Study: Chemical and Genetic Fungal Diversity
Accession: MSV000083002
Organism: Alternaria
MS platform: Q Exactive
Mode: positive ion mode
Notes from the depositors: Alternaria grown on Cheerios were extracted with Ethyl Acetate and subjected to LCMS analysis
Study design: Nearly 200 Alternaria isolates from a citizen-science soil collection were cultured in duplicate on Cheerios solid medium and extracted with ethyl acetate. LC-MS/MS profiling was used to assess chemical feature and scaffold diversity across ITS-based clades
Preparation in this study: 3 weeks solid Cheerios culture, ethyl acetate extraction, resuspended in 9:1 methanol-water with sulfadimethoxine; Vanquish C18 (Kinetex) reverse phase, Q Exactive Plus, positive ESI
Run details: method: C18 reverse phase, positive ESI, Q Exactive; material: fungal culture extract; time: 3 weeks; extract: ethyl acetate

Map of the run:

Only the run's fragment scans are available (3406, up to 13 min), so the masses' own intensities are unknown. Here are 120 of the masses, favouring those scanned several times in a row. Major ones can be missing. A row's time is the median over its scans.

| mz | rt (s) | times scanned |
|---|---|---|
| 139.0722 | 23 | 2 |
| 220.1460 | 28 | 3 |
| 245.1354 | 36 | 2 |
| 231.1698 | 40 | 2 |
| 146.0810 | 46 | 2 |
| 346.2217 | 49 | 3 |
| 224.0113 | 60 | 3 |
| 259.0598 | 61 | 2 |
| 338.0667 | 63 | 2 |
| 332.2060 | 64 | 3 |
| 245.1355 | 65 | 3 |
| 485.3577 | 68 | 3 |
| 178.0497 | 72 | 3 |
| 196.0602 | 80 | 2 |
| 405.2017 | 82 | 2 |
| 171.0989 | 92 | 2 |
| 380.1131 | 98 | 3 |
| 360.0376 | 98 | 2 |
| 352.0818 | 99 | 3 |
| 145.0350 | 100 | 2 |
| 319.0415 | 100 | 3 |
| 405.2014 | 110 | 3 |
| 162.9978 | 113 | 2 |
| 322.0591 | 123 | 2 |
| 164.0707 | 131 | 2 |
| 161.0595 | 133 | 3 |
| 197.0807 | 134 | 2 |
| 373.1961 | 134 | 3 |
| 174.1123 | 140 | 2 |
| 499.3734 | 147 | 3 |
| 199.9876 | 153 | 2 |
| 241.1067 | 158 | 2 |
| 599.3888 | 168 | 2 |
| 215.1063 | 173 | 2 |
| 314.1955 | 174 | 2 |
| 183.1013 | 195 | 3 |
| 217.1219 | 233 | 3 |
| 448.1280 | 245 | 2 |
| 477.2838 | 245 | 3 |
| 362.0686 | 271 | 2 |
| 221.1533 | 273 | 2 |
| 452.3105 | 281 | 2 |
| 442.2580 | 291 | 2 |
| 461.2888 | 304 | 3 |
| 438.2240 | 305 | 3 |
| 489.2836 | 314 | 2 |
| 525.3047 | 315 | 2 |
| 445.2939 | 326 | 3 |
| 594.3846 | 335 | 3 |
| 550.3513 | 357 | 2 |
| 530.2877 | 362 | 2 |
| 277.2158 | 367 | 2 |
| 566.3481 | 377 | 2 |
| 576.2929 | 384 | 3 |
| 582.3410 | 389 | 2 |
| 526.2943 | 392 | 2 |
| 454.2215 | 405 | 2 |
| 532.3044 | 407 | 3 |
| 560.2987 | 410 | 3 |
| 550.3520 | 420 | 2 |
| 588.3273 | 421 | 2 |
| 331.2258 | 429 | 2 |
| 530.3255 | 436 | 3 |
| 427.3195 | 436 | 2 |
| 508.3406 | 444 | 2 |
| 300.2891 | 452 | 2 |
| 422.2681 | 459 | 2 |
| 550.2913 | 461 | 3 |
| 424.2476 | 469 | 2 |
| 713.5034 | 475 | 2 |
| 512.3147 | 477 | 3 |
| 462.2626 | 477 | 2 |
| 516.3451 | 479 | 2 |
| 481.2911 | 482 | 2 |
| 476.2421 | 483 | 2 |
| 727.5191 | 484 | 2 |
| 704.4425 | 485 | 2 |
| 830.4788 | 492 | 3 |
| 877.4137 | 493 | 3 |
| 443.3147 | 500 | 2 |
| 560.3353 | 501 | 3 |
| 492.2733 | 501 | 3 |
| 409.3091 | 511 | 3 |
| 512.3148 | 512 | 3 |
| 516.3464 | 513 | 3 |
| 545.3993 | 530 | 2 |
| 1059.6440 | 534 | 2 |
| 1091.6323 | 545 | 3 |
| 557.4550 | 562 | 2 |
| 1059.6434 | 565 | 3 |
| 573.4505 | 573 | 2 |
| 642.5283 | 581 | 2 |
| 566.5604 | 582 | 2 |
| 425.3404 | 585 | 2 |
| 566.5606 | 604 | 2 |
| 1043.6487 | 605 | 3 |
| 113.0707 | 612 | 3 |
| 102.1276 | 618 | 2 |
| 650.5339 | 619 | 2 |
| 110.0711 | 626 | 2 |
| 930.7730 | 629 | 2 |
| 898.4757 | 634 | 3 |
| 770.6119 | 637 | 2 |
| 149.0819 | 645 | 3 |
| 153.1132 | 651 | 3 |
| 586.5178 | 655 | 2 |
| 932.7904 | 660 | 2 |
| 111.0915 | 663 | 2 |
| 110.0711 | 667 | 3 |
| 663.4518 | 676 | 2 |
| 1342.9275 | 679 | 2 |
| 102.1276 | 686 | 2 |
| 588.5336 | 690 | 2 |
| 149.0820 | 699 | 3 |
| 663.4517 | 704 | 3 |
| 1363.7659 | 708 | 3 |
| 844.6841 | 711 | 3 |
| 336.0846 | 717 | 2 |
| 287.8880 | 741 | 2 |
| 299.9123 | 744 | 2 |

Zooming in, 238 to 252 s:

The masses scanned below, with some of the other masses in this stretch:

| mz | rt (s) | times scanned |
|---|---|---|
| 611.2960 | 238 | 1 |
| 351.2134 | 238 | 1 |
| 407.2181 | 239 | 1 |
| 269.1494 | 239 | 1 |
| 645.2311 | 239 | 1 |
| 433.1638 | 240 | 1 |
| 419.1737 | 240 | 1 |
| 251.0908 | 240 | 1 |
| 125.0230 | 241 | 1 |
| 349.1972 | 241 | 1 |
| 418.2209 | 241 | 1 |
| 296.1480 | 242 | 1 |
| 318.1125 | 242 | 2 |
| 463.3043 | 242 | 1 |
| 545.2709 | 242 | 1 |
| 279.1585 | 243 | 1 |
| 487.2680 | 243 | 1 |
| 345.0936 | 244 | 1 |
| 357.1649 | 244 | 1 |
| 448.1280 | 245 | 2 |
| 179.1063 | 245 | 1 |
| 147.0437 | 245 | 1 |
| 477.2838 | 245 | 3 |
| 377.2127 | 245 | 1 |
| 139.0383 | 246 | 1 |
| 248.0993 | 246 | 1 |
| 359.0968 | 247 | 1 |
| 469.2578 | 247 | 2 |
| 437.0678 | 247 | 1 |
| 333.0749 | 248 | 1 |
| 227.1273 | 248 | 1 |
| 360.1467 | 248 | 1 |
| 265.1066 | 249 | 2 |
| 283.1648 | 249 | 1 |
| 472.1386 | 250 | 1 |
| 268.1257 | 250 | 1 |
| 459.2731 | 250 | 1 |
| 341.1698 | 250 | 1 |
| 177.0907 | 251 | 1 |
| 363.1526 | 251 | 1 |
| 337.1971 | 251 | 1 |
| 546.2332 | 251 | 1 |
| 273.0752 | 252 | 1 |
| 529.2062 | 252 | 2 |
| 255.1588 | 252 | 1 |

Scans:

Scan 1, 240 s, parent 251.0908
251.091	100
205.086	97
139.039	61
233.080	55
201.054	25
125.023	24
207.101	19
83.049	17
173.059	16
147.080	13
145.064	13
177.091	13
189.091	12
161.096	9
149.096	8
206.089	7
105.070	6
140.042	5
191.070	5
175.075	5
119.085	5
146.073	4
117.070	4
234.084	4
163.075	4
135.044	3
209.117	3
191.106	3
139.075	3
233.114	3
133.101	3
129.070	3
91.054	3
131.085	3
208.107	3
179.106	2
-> The ion is C13H15O5+.
Peaks:
  83.049: C5H7O+
  105.070: C8H9+
  117.070: C9H9+
  119.085: C9H11+
  125.023: C6H5O3+
  139.039: C7H7O3+
  145.064: C10H9O+
  147.080: C10H11O+
  149.096: C10H13O+
  161.096: C11H13O+ (C2H2O4 lost)
  173.059: C11H9O2+ (C2H6O3 lost)
  175.075: C11H11O2+ (C2H4O3 lost)
  177.091: C11H13O2+ (C2H2O3 lost)
  189.091: C12H13O2+ (CH2O3 lost)
  191.070: C11H11O3+ (C2H4O2 lost)
  201.054: C12H9O3+
  205.086: C12H13O3+ (CH2O2 lost)
  207.101: C12H15O3+ (CO2 lost)
  233.080: C13H13O4+ (H2O lost)
  251.091: C13H15O5+ precursor

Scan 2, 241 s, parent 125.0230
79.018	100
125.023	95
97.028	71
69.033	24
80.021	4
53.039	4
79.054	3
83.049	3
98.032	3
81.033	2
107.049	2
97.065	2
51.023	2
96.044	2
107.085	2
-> The ion is C6H5O3+.
Peaks:
  69.033: C4H5O+ (C2O2 lost)
  79.018: C5H3O+ (CH2O2 lost)
  97.028: C5H5O2+ (CO lost)
  125.023: C6H5O3+ precursor

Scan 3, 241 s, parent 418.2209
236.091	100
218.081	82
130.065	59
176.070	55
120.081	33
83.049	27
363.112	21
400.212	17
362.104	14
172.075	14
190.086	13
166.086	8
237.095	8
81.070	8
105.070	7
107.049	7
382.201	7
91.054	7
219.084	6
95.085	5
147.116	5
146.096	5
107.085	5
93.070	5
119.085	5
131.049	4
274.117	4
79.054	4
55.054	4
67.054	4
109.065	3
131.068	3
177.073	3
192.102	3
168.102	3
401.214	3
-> The ion is C23H32NO6+.
Peaks:
  55.054: C4H7+
  79.054: C6H7+
  81.070: C6H9+
  83.049: C5H7O+
  91.054: C7H7+
  93.070: C7H9+
  95.085: C7H11+
  105.070: C8H9+
  107.049: C7H7O+
  107.085: C8H11+
  119.085: C9H11+
  120.081: C8H10N+
  130.065: C9H8N+
  131.049: C9H7O+
  146.096: C10H12N+
  147.116: C11H15+
  166.086: C9H12NO2+
  172.075: C11H10NO+
  176.070: C10H10NO2+
  190.086: C11H12NO2+
  218.081: C12H12NO3+
  236.091: C12H14NO4+
  382.201: C23H28NO4+ (2 H2O lost)
  400.212: C23H30NO5+ (H2O lost)

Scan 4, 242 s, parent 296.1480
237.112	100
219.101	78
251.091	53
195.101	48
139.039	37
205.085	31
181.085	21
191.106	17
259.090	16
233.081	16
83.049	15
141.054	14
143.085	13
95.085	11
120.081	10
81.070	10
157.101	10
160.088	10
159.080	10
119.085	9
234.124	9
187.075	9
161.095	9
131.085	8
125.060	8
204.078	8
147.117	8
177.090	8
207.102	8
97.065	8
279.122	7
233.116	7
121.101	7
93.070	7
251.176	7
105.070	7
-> The ion is C15H22NO5+.
Peaks:
  81.070: C6H9+
  83.049: C5H7O+
  93.070: C7H9+
  95.085: C7H11+
  97.065: C6H9O+
  105.070: C8H9+
  119.085: C9H11+
  125.060: C7H9O2+
  131.085: C10H11+
  139.039: C7H7O3+
  141.054: C7H9O3+
  143.085: C11H11+
  147.117: C11H15+
  157.101: C12H13+
  159.080: C11H11O+
  161.095: C11H13O+
  177.090: C11H13O2+
  181.085: C10H13O3+
  187.075: C12H11O2+
  191.106: C12H15O2+
  195.101: C11H15O3+
  205.085: C12H13O3+ (C3H9NO2 lost)
  207.102: C12H15O3+ (C3H7NO2 lost)
  219.101: C13H15O3+ (C2H7NO2 lost)
  233.081: C13H13O4+
  233.116: C14H17O3+ (CH5NO2 lost)
  237.112: C13H17O4+ (C2H5NO lost)
  251.091: C13H15O5+ (C2H7N lost)
  279.122: C15H19O5+ (NH3 lost)

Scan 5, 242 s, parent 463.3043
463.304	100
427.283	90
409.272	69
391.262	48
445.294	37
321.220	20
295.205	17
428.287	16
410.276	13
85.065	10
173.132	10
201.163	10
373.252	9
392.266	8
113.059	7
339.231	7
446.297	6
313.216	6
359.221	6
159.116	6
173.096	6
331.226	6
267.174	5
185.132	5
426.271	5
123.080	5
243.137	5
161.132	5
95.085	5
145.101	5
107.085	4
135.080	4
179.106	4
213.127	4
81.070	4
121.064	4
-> The ion is C27H43O6+.
Peaks:
  81.070: C6H9+
  85.065: C5H9O+
  95.085: C7H11+
  107.085: C8H11+
  113.059: C6H9O2+
  121.064: C8H9O+
  123.080: C8H11O+
  135.080: C9H11O+
  145.101: C11H13+
  159.116: C12H15+
  161.132: C12H17+
  173.096: C12H13O+
  173.132: C13H17+
  179.106: C11H15O2+
  185.132: C14H17+
  201.163: C15H21+
  213.127: C15H17O+
  243.137: C16H19O2+
  313.216: C21H29O2+
  331.226: C21H31O3+
  359.221: C22H31O4+
  373.252: C27H33O+
  391.262: C27H35O2+
  409.272: C27H37O3+ (3 H2O lost)
  427.283: C27H39O4+ (2 H2O lost)
  445.294: C27H41O5+ (H2O lost)
  463.304: C27H43O6+ precursor

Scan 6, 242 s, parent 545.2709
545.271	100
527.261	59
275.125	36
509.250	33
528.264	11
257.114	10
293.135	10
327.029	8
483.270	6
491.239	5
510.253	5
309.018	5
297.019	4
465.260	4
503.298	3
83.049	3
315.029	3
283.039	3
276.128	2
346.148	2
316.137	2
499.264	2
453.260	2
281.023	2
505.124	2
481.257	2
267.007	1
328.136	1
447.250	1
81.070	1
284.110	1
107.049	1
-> C28H42NaO9+; most likely C28H42O9 as [M+Na]+. No structure assigned.
Peaks:
  83.049: C5H7O+
  257.114: C14H18NaO3+
  275.125: C14H20NaO4+
  293.135: C14H22NaO5+
  465.260: C27H38NaO5+ (CH4O4 lost)
  483.270: C27H40NaO6+ (CH2O3 lost)
  527.261: C28H40NaO8+ (H2O lost)
  545.271: C28H42NaO9+ precursor

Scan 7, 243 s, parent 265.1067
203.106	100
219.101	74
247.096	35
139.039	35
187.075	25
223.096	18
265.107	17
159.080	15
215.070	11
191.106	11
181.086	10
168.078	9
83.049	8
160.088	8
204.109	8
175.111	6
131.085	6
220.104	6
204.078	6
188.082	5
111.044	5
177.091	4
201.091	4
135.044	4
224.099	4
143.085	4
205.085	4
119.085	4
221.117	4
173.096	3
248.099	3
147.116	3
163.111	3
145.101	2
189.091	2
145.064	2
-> C14H17O5+; most likely C14H16O5 as [M+H]+. No structure assigned.
Candidates for C14H16O5 [M+H]+, with the chance of each:
  Infectopyrone, COc1cc(C(C)=CC(C)=CC(=O)O)oc(=O)c1C: 0.19
  COc1cc(C(C)C2OC(=O)C=C2C)oc(=O)c1C: 0.04
  COc1cc(=O)oc(C(C)=CC(C)=CC(=O)O)c1C (in silico): 0.03
  not listed: 0.74
Peaks:
  83.049: C5H7O+
  111.044: C6H7O2+
  131.085: C10H11+
  135.044: C8H7O2+
  139.039: C7H7O3+
  159.080: C11H11O+
  175.111: C12H15O+ (C2H2O4 lost)
  177.091: C11H13O2+ (C3H4O3 lost)
  181.086: C10H13O3+ (C4H4O2 lost)
  187.075: C12H11O2+ (C2H6O3 lost)
  191.106: C12H15O2+ (C2H2O3 lost)
  201.091: C13H13O2+ (CH2O2 + H2O lost)
  203.106: C13H15O2+ (CH2O3 lost)
  215.070: C13H11O3+
  219.101: C13H15O3+ (CH2O2 lost)
  223.096: C12H15O4+ (C2H2O lost)
  247.096: C14H15O4+ (H2O lost)
  265.107: C14H17O5+ precursor

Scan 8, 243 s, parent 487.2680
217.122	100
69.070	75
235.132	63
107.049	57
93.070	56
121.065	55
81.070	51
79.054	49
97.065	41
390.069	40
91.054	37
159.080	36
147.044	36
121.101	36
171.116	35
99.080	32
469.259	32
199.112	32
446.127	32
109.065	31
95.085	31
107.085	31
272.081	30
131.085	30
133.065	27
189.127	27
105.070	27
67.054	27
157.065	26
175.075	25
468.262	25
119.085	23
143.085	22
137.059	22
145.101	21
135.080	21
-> The ion is C28H39O7+.
Peaks:
  67.054: C5H7+
  69.070: C5H9+
  79.054: C6H7+
  81.070: C6H9+
  91.054: C7H7+
  93.070: C7H9+
  95.085: C7H11+
  97.065: C6H9O+
  99.080: C6H11O+
  105.070: C8H9+
  107.049: C7H7O+
  107.085: C8H11+
  109.065: C7H9O+
  119.085: C9H11+
  121.065: C8H9O+
  131.085: C10H11+
  133.065: C9H9O+
  135.080: C9H11O+
  137.059: C8H9O2+
  143.085: C11H11+
  145.101: C11H13+
  147.044: C9H7O2+
  157.065: C11H9O+
  159.080: C11H11O+
  171.116: C13H15+
  175.075: C11H11O2+
  189.127: C13H17O+
  199.112: C14H15O+
  217.122: C14H17O2+
  235.132: C14H19O3+
  469.259: C28H37O6+ (H2O lost)

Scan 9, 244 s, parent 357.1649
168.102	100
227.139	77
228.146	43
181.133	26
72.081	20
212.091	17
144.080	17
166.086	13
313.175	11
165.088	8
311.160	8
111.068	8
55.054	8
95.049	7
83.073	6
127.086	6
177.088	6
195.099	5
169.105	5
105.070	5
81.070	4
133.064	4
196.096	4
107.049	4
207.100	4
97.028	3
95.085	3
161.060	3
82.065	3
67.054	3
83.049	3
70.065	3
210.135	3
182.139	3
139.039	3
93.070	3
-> Ion formula probably C16H25N2O7+.
Peaks:
  55.054: C4H7+
  72.081: C4H10N+
  81.070: C6H9+
  95.049: C6H7O+
  105.070: C8H9+
  127.086: C6H11N2O+
  133.064: C9H9O+
  144.080: C10H10N+
  166.086: C9H12NO2+
  168.102: C9H14NO2+
  181.133: C10H17N2O+
  196.096: C10H14NO3+
  212.091: C10H14NO4+
  227.139: C11H19N2O3+
  311.160: C15H23N2O5+ (CH2O2 lost)
  313.175: C15H25N2O5+ (CO2 lost)

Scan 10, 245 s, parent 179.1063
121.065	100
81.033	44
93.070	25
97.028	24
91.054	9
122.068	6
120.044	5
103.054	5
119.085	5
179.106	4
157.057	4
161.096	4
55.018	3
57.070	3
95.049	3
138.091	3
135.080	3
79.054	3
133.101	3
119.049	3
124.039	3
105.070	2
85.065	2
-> The ion is C11H15O2+.
Peaks:
  81.033: C5H5O+ (C6H10O lost)
  91.054: C7H7+ (C4H8O2 lost)
  93.070: C7H9+ (C4H6O2 lost)
  97.028: C5H5O2+ (C6H10 lost)
  103.054: C8H7+ (C3H8O2 lost)
  119.085: C9H11+ (C2H4O2 lost)
  121.065: C8H9O+ (C3H6O lost)
  179.106: C11H15O2+ precursor

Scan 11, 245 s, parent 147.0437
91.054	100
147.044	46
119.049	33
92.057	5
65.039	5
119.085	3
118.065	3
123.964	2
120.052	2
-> The ion is C9H7O2+.
Peaks:
  65.039: C5H5+ (C4H2O2 lost)
  91.054: C7H7+ (C2O2 lost)
  119.049: C8H7O+ (CO lost)
  147.044: C9H7O2+ precursor

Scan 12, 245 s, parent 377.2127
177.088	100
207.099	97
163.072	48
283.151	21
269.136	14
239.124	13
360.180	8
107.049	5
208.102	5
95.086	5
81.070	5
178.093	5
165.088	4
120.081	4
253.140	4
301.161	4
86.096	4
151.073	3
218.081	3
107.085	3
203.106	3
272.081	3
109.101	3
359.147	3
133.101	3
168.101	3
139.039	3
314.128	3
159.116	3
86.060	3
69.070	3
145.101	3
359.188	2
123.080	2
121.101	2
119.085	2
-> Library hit: COCN(CO)c1nc(N(COC)COC)nc(N(COC)COC)n1; C14H28N6O6; [M+H]+.
Peaks:
  81.070: C6H9+
  95.086: C7H11+
  107.085: C8H11+
  109.101: C8H13+
  119.085: C9H11+
  123.080: C8H11O+
  133.101: C10H13+
  163.072: C6H7N6+
  177.088: C7H9N6+
  207.099: C8H11N6O+
  269.136: C12H19N3O4+•
  283.151: C11H19N6O3+
  301.161: C11H21N6O4+ (C3H8O2 lost)

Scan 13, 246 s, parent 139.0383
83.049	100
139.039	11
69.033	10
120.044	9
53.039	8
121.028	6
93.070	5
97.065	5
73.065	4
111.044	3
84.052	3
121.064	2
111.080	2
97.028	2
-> The ion is C7H7O3+. May be an in-source fragment.
Peaks:
  53.039: C4H5+ (C3H2O3 lost)
  69.033: C4H5O+ (C3H2O2 lost)
  83.049: C5H7O+ (C2O2 lost)
  121.028: C7H5O2+ (H2O lost)
  139.039: C7H7O3+ precursor

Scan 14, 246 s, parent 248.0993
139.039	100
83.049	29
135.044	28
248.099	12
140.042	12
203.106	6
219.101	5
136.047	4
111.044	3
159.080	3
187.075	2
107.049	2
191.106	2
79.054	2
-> The ion is C14H15O4+. What was isolated is the M+1 isotope of that ion.

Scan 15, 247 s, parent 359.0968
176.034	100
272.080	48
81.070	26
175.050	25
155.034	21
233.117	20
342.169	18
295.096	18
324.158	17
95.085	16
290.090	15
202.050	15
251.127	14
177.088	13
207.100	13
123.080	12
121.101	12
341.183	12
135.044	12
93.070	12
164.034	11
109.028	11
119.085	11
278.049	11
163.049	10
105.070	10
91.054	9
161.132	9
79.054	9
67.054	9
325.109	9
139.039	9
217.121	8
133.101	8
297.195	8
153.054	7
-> Fragments with one fitting formula: 155.034 C7H7O4+, 153.054 C8H9O3+, 139.039 C7H7O3+, 133.101 C10H13+, 123.080 C8H11O+, 119.085 C9H11+, 109.028 C6H5O2+, 105.070 C8H9+, 95.085 C7H11+, 93.070 C7H9+, 91.054 C7H7+, 81.070 C6H9+, 79.054 C6H7+, 67.054 C5H7+. No formula scored well. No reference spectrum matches.

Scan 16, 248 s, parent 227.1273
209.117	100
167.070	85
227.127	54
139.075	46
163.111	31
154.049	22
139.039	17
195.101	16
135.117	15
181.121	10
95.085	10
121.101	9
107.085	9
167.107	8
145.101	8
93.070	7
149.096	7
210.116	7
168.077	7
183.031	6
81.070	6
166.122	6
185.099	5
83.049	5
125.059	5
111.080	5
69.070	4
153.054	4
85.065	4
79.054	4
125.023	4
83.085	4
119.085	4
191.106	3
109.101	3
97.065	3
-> C12H19O4+; most likely C12H18O4 as [M+H]+. No structure assigned. Class: Pyrans.
Candidates for C12H18O4 [M+H]+, with the chance of each:
  Scopupyrone, COc1cc(C(C)CC(C)O)oc(=O)c1C: 0.31
  not listed: 0.69
Peaks:
  69.070: C5H9+
  81.070: C6H9+
  83.049: C5H7O+
  85.065: C5H9O+
  93.070: C7H9+
  95.085: C7H11+
  107.085: C8H11+
  111.080: C7H11O+
  125.059: C7H9O2+
  135.117: C10H15+ (C2H4O4 lost)
  139.039: C7H7O3+ (C5H12O lost)
  139.075: C8H11O2+ (C4H8O2 lost)
  145.101: C11H13+
  149.096: C10H13O+ (C2H6O3 lost)
  153.054: C8H9O3+ (C4H10O lost)
  163.111: C11H15O+ (CH2O2 + H2O lost)
  167.070: C9H11O3+ (C3H8O lost)
  167.107: C10H15O2+ (C2H4O2 lost)
  181.121: C11H17O2+ (CH2O2 lost)
  195.101: C11H15O3+ (CH4O lost)
  209.117: C12H17O3+ (H2O lost)
  227.127: C12H19O4+ precursor

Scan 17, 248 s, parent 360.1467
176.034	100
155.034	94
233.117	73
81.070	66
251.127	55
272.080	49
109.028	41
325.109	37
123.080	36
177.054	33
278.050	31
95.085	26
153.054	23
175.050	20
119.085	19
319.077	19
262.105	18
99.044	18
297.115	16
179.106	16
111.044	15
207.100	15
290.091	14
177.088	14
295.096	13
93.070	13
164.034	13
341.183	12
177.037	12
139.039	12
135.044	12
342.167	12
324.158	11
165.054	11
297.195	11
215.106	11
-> Ion formula probably C16H26NO6S+.
Peaks:
  81.070: C6H9+
  93.070: C7H9+
  95.085: C7H11+
  99.044: C5H7O2+
  109.028: C6H5O2+
  111.044: C6H7O2+
  119.085: C9H11+
  123.080: C8H11O+
  135.044: C8H7O2+
  139.039: C7H7O3+
  153.054: C8H9O3+
  155.034: C7H7O4+
  164.034: C8H6NO3+
  165.054: C9H9O3+
  176.034: C9H6NO3+
  177.054: C10H9O3+
  179.106: C11H15O2+
  215.106: C14H15O2+
  233.117: C14H17O3+
  251.127: C14H19O4+
  297.115: C15H21O4S+ (CH5NO2 lost)
  325.109: C16H21O5S+ (H2O + NH3 lost)

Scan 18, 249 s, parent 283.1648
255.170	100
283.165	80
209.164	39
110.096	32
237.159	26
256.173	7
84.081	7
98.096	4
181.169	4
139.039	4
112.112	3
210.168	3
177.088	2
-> C14H23N2O4+; most likely C14H22N2O4 as [M+H]+. No structure assigned. Class: Carboxylic acids and derivatives.
Peaks:
  84.081: C5H10N+
  98.096: C6H12N+
  110.096: C7H12N+
  209.164: C12H21N2O+ (C2H2O3 lost)
  237.159: C13H21N2O2+ (CH2O2 lost)
  255.170: C13H23N2O3+ (CO lost)
  283.165: C14H23N2O4+ precursor

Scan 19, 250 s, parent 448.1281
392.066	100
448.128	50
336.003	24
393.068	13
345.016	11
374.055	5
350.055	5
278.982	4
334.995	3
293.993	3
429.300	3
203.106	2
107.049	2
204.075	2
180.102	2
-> Likely metal adduct ion.

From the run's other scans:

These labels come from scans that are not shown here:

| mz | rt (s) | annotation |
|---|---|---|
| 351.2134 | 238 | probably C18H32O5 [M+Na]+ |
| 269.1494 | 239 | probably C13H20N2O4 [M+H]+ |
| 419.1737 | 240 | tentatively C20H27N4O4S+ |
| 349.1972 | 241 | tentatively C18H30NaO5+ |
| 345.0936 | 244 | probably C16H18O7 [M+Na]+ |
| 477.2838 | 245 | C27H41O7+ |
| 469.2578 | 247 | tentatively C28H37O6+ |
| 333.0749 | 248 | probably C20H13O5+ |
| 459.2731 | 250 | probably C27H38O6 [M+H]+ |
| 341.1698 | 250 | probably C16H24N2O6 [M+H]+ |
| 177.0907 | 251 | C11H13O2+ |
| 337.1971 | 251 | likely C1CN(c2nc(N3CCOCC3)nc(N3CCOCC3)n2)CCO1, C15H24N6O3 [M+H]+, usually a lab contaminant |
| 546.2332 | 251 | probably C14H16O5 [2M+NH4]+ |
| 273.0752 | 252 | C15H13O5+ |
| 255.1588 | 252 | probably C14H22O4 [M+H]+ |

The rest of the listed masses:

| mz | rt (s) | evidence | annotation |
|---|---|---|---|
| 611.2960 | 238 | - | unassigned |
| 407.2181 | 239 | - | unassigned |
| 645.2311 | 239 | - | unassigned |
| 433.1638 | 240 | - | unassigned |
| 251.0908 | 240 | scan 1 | C13H15O5+ |
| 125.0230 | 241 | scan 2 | C6H5O3+ |
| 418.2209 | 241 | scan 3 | C23H32NO6+ |
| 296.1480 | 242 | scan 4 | C15H22NO5+ |
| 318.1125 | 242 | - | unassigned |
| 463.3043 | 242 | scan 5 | C27H43O6+ |
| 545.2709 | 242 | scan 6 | probably C28H42O9 [M+Na]+ |
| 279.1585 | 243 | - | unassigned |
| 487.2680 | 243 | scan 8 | C28H39O7+ |
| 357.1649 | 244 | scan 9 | tentatively C16H25N2O7+ |
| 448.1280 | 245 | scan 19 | probably a metal adduct ion |
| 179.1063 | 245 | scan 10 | C11H15O2+ |
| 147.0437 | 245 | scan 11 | C9H7O2+ |
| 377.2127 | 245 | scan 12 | putatively COCN(CO)c1nc(N(COC)COC)nc(N(COC)COC)n1, C14H28N6O6 [M+H]+, usually a lab contaminant |
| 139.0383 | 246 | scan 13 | C7H7O3+ |
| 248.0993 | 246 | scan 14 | perhaps an isotope peak of C14H15O4+ |
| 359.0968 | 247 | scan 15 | unassigned |
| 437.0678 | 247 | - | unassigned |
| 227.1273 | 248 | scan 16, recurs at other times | probably C12H18O4 [M+H]+ (perhaps background, or a peak's tail) |
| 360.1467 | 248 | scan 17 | tentatively C16H26NO6S+ |
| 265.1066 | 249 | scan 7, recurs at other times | probably C14H16O5 [M+H]+ (perhaps background, or a peak's tail) |
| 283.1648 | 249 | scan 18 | probably C14H22N2O4 [M+H]+ |
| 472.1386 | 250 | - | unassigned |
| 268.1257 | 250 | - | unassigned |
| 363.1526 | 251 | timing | probably [M+Na]+ of the molecule that gives 341.1698 (C16H24N2O6) |
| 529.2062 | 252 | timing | probably [2M+H]+ of the molecule that gives 546.2332 (C14H16O5) |

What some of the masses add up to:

- At 250 s, 2 masses probably come from one molecule, C16H24N2O6: 341.1698 [M+H]+ and 363.1526 [M+Na]+.
- At 251 s, 2 masses probably come from one molecule, C14H16O5: 546.2332 [2M+NH4]+ and 529.2062 [2M+H]+.